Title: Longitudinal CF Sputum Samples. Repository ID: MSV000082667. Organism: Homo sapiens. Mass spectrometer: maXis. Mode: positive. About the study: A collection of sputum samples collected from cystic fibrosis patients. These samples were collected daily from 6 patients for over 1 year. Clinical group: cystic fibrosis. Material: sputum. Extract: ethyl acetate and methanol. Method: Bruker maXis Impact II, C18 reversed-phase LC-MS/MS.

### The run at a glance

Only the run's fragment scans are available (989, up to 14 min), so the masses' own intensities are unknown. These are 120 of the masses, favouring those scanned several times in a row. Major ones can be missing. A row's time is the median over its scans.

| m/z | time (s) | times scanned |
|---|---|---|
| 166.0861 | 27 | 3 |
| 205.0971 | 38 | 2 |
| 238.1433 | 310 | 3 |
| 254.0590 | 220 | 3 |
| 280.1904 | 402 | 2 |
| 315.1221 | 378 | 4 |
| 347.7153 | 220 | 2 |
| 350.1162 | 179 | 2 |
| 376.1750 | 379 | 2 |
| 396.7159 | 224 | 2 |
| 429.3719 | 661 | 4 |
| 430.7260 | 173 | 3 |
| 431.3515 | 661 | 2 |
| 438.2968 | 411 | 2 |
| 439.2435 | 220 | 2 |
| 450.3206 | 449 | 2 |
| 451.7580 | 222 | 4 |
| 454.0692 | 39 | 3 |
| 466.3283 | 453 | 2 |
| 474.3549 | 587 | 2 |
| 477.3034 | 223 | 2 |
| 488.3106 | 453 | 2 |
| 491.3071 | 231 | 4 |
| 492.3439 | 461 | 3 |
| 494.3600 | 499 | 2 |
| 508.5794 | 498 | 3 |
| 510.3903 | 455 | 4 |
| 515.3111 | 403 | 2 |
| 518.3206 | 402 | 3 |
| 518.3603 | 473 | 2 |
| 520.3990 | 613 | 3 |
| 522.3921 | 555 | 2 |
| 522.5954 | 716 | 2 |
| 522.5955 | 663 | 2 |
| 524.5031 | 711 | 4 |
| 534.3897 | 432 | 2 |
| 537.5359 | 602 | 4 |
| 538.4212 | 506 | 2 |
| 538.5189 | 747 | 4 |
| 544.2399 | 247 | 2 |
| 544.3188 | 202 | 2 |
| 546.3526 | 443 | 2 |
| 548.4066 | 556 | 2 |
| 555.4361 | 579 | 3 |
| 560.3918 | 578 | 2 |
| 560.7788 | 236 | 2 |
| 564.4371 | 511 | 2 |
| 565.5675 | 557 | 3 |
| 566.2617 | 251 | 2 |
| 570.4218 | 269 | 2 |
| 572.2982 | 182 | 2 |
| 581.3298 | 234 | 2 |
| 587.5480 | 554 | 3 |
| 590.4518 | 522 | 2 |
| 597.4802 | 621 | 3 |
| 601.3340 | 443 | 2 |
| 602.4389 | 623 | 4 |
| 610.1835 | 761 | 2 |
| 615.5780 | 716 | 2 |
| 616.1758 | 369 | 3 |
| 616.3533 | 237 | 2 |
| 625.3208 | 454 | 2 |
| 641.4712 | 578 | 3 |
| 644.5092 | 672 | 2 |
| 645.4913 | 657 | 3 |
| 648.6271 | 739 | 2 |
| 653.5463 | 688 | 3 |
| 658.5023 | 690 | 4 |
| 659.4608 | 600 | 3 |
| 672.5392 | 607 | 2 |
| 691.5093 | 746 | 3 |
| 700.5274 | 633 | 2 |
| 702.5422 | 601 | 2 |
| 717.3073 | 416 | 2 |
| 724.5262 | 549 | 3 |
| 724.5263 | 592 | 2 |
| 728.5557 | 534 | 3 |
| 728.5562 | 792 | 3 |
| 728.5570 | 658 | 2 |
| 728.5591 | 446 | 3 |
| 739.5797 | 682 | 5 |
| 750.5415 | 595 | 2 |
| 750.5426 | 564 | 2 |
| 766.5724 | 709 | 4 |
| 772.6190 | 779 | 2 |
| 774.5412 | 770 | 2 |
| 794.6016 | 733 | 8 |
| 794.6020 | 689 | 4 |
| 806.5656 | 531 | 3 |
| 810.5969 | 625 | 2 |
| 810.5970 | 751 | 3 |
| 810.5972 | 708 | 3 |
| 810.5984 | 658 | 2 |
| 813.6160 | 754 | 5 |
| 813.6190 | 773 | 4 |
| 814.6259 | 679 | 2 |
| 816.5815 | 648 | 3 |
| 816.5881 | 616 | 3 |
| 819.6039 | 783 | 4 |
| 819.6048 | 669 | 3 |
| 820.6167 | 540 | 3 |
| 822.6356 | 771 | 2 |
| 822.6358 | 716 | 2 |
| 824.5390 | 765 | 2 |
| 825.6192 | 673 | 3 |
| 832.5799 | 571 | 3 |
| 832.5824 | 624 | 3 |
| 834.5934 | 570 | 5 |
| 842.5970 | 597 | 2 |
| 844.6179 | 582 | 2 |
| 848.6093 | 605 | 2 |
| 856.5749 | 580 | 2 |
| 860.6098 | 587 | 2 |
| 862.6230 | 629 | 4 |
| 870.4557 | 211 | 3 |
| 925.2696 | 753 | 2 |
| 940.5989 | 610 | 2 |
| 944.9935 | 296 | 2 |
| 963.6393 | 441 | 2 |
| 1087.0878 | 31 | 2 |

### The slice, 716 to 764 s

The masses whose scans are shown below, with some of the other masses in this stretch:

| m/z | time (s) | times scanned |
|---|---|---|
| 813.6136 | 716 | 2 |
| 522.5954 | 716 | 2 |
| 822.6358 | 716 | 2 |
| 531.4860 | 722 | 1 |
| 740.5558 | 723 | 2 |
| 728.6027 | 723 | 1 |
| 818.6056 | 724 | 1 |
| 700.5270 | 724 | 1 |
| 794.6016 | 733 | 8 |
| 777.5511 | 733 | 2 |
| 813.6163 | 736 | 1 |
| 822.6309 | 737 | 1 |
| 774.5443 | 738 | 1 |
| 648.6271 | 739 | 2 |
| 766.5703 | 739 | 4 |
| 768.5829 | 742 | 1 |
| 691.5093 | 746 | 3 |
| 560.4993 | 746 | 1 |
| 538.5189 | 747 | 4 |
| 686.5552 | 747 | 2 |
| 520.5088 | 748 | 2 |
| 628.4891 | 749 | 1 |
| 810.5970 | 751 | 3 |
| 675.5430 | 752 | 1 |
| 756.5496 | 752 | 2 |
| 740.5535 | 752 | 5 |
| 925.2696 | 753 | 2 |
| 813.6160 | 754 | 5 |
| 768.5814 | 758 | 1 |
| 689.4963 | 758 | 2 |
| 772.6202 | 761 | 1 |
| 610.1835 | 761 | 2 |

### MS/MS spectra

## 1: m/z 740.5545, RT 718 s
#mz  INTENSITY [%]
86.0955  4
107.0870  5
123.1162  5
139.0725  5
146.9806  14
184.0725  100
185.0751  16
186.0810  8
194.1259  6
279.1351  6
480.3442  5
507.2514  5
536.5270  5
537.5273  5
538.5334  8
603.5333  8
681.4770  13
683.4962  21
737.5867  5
A weak lead: PC O-34:4, C42H78NO7P, [M+H]+.
Peak assignments: 603.5333 = C39H71O4+; 538.5334 = C38H68N+; 480.3442 = C24H51NO6P+; 279.1351 = C12H24O5P+; 123.1162 = C9H15+; 86.0955 = C5H12N+

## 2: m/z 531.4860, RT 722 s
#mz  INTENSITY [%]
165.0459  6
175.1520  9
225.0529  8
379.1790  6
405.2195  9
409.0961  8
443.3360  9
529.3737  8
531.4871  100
The ion is C32H64N2NaO2+. Another ion of the same compound would help confirm this.

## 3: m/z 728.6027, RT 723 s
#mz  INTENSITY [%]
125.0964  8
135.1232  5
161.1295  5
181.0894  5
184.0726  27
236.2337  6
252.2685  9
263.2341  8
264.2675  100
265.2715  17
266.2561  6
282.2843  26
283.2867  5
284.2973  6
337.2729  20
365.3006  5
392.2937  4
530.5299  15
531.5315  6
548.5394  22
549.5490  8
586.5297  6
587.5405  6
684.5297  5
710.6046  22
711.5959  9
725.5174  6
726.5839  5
HexCer 18:1;O2/18:0, C42H81NO8, [M+H]+; hexosylceramide by its class-specific fragments.
Peak assignments: 587.5405 = C39H71O3+; 548.5394 = C36H70NO2+; 530.5299 = C36H68NO+; 392.2937 = C27H38NO+; 337.2729 = C21H37O3+; 264.2675 = C18H34N+; 252.2685 = C17H34N+; 125.0964 = C8H13O+

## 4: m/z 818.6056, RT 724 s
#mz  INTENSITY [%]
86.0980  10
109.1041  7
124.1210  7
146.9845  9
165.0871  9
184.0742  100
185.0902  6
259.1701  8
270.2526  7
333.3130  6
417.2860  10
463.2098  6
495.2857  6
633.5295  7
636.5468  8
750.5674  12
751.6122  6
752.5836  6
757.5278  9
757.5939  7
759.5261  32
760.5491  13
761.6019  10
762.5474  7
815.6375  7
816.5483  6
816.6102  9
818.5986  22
Tentative composition C48H85NO7P+.

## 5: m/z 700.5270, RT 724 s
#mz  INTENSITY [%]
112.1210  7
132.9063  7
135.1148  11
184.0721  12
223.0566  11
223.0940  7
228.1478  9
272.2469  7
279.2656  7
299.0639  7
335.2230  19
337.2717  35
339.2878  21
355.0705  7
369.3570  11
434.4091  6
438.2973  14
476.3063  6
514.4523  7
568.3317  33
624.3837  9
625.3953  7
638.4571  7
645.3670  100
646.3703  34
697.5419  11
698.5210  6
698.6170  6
Tentative composition C39H75NO7P+. Some main peaks are unassigned, so the spectrum may be mixed.

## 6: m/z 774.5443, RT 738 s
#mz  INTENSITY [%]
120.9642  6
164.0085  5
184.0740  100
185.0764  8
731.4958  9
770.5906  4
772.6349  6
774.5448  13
C45H77NO7P+; most likely C45H76NO7P as [M+H]+. No structure assigned. A better scan would help confirm this.

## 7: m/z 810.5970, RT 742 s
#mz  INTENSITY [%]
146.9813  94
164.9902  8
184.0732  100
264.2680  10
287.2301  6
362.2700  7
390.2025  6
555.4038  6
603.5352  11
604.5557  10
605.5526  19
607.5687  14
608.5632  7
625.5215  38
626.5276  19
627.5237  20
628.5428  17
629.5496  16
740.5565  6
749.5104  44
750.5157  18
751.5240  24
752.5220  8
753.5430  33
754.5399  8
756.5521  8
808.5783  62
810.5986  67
Probably PC 38:4, C46H84NO8P, as [M+H]+.
Peak assignments: 810.5986 = C46H85NO8P+ (precursor); 756.5521 = C42H79NO8P+ (C4H6 lost); 754.5399 = C42H77NO8P+ (C4H8 lost); 753.5430 = C43H78O8P+ (C3H7N lost); 752.5220 = C42H75NO8P+ (C4H10 lost); 751.5240 = C43H76O8P+ (C3H9N lost); 740.5565 = C42H79NO7P+ (C4H6O lost); 629.5496 = C41H73O4+; 608.5632 = C38H74NO4+; 607.5687 = C42H73NO+•; 603.5352 = C39H71O4+; 390.2025 = C18H33NO6P+; 362.2700 = C22H36NO3+; 264.2680 = C18H34N+

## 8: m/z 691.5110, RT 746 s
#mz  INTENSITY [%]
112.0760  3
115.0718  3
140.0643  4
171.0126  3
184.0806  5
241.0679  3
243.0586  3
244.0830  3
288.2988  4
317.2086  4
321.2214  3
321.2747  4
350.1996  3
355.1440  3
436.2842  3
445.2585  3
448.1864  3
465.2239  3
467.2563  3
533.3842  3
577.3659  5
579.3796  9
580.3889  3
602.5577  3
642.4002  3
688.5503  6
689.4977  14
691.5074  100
Tentative composition C39H72NaO8+. Another ion of the same compound would help confirm this.

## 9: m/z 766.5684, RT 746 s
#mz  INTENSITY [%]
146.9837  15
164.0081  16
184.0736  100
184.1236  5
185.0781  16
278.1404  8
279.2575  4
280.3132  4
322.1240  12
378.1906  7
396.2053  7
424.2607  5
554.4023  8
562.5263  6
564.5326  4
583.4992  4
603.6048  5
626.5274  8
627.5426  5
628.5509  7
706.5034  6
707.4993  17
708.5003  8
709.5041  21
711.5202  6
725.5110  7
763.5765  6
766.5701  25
The ion is C44H81NO7P+. Likely class: Glycerophospholipids. A better scan would help confirm this.
Peak assignments: 766.5701 = C44H81NO7P+ (precursor); 709.5041 = C40H72NO7P+•; 707.4993 = C41H72O7P+ (C3H9N lost); 626.5274 = C37H73NO4P+; 603.6048 = C41H79O2+; 564.5326 = C36H70NO3+; 424.2607 = C23H39NO4P+; 146.9837 = C4H4O4P+

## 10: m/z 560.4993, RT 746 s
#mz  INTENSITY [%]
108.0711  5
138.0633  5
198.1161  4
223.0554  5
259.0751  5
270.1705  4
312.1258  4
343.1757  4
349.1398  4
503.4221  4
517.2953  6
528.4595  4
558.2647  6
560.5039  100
The ion is C34H67NNaO3+. Another ion of the same compound would help confirm this.

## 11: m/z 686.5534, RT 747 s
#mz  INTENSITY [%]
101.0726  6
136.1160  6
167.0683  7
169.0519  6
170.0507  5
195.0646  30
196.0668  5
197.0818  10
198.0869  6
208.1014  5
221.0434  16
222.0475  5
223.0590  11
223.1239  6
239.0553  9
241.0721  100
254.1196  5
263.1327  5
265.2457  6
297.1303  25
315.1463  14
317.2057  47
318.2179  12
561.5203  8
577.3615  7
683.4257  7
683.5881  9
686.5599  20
Tentative composition C39H76NO8+. A better scan would help confirm this.

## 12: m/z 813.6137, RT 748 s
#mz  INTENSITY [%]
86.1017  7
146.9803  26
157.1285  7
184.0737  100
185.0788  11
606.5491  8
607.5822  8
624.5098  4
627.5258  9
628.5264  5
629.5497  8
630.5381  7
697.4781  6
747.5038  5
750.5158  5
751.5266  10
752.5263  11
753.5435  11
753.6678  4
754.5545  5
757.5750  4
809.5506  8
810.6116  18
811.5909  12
C45H86N2O8P+; most likely C45H82NO8P as [M+NH4]+. No structure assigned. A better scan would help confirm this.
Peak assignments: 757.5750 = C43H82O8P+ (C2H4N2 lost); 753.5435 = C43H78O8P+ (C2H8N2 lost); 697.4781 = C39H70O8P+; 624.5098 = C37H71NO4P+; 607.5822 = C43H75O+

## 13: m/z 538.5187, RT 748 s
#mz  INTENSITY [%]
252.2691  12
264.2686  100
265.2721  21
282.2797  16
Cer 18:1;O2/16:0, C34H67NO3, [M+H]+; ceramide by its class-specific fragments.
Peak assignments: 282.2797 = C18H36NO+; 264.2686 = C18H34N+; 252.2691 = C17H34N+

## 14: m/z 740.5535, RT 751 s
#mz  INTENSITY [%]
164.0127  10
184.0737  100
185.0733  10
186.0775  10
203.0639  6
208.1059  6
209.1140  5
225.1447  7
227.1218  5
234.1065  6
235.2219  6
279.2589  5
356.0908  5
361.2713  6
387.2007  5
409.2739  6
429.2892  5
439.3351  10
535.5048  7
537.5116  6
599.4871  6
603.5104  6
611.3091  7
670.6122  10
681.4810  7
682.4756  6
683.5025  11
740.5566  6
A weak lead: PC O-34:4, C42H78NO7P, [M+H]+. A better scan would help confirm this.
Peak assignments: 740.5566 = C42H79NO7P+ (precursor); 683.5025 = C39H72O7P+ (C3H7N lost); 603.5104 = C35H72O5P+; 439.3351 = C26H48O3P+

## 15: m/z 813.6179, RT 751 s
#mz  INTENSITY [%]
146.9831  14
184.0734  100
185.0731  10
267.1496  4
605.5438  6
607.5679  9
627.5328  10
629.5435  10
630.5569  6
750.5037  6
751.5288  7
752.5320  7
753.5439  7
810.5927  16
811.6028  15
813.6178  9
Probably PC 38:3, C46H86NO8P, as [M+H]+. What was isolated is the M+1 isotope of that ion.

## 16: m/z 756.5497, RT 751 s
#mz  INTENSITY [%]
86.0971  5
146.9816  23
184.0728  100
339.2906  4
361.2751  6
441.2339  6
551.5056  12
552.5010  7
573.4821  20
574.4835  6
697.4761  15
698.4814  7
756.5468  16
C42H79NO8P+; most likely C42H78NO8P as [M+H]+. No structure assigned.
Peak assignments: 756.5468 = C42H79NO8P+ (precursor); 361.2751 = C23H37O3+; 339.2906 = C21H39O3+; 86.0971 = C5H12N+

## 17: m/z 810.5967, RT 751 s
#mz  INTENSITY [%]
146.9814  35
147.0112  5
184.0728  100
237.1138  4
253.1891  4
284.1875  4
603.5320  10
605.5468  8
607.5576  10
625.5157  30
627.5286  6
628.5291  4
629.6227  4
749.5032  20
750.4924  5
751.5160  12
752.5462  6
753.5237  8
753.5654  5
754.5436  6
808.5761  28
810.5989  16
Probably PC 38:4, C46H84NO8P, as [M+H]+.
Peak assignments: 810.5989 = C46H85NO8P+ (precursor); 629.6227 = C43H81O2+; 628.5291 = C40H70NO4+; 605.5468 = C39H73O4+; 603.5320 = C39H71O4+

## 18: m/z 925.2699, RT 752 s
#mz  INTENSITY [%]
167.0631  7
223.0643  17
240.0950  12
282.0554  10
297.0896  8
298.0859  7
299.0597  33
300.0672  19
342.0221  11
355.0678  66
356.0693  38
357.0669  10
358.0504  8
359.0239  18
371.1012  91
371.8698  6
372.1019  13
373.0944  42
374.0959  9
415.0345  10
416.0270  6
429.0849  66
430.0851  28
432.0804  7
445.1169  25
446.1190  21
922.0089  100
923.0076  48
Likely siloxane background ion.

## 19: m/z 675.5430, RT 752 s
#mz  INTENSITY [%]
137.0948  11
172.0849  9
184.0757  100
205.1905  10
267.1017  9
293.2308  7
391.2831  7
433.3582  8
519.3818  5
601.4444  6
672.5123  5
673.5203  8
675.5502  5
C37H76N2O6P+; most likely C37H75N2O6P as [M+H]+. No structure assigned.
Peak assignments: 675.5502 = C37H76N2O6P+ (precursor); 519.3818 = C28H56O6P+; 205.1905 = C10H25N2O2+

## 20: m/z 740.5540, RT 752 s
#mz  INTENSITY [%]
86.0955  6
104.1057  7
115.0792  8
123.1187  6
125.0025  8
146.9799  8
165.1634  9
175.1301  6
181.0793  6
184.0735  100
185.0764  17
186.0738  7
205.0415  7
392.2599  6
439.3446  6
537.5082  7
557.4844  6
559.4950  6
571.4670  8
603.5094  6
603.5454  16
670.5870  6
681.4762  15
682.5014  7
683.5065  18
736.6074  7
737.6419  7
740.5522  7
Probably PC O-34:4, C42H78NO7P, as [M+H]+.
Peak assignments: 740.5522 = C42H79NO7P+ (precursor); 603.5454 = C36H76O4P+; 603.5094 = C35H72O5P+; 392.2599 = C26H34NO2+; 165.1634 = C12H21+; 86.0955 = C5H12N+

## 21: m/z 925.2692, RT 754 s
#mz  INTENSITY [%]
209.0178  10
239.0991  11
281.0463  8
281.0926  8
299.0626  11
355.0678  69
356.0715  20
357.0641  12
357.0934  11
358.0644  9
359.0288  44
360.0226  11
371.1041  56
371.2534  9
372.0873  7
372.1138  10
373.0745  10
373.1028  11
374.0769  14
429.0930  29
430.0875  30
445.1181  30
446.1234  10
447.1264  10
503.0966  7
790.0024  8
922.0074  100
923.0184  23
Likely siloxane background ion.

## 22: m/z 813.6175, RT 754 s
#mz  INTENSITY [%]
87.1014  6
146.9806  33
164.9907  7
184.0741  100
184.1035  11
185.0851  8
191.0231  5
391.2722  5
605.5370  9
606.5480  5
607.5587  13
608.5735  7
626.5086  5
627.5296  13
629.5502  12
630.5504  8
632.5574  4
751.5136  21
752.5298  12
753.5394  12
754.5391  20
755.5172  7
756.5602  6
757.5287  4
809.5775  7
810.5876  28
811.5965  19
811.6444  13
Probably PC 38:3, C46H86NO8P, as [M+H]+. What was isolated is the M+1 isotope of that ion.

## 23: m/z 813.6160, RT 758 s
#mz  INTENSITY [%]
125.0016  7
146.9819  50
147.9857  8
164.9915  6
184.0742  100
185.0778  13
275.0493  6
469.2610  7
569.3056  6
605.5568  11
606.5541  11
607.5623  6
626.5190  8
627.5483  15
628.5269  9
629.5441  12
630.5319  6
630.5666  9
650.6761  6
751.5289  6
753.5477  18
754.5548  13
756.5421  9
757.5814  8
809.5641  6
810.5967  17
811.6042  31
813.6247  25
Tentative composition C46H87NO8P+. What was isolated is the M+1 isotope of that ion.

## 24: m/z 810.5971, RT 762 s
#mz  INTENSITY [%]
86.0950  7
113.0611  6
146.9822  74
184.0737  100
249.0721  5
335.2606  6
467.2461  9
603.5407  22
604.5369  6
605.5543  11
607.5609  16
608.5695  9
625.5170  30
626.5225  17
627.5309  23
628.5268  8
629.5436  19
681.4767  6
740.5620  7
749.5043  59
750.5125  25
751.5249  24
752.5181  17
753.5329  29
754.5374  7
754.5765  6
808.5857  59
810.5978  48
The ion is C46H85NO8P+. A better scan would help confirm this.

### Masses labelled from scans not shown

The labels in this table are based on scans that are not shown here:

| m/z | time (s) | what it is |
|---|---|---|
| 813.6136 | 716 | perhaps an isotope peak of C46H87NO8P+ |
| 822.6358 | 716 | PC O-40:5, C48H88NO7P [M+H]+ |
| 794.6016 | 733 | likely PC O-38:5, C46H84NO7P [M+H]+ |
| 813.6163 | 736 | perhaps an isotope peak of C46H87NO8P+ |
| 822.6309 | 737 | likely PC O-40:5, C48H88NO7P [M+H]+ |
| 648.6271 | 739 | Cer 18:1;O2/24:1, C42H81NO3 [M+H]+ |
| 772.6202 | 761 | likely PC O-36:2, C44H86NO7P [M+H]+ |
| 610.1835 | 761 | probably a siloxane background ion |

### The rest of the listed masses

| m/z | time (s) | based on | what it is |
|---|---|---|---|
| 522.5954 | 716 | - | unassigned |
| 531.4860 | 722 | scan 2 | probably C32H64N2NaO2+ |
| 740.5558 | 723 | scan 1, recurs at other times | tentatively PC O-34:4, C42H78NO7P [M+H]+ (perhaps background, or a peak's tail) |
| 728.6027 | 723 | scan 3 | HexCer 18:1;O2/18:0, C42H81NO8 [M+H]+ |
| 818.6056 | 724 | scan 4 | tentatively C48H85NO7P+ |
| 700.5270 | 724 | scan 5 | tentatively C39H75NO7P+ (the spectrum may be mixed) |
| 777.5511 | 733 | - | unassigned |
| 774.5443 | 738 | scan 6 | probably C45H76NO7P [M+H]+ |
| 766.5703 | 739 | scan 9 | probably C44H81NO7P+ |
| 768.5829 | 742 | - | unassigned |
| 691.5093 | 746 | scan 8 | tentatively C39H72NaO8+ |
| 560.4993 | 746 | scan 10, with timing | probably [M+Na]+ of the molecule that gives 538.5189 (Cer 18:1;O2/16:0) |
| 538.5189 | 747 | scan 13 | Cer 18:1;O2/16:0, C34H67NO3 [M+H]+ |
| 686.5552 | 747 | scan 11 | tentatively C39H76NO8+ |
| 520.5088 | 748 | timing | probably [M+H-H2O]+ of the molecule that gives 538.5189 (Cer 18:1;O2/16:0) |
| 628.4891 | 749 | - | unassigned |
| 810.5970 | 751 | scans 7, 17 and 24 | likely PC 38:4, C46H84NO8P [M+H]+ |
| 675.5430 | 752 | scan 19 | probably C37H75N2O6P [M+H]+ |
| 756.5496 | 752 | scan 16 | probably C42H78NO8P [M+H]+ |
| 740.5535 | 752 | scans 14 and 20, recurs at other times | likely PC O-34:4, C42H78NO7P [M+H]+ (perhaps background, or a peak's tail) |
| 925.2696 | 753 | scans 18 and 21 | probably a siloxane background ion |
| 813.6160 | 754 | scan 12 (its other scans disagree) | probably C45H82NO8P [M+NH4]+ |
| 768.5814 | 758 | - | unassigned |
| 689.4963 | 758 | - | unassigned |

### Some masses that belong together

- At 747 s, 3 masses probably come from one molecule, Cer 18:1;O2/16:0 (C34H67NO3): 538.5189 [M+H]+, 560.4993 [M+Na]+ and 520.5088 [M+H-H2O]+.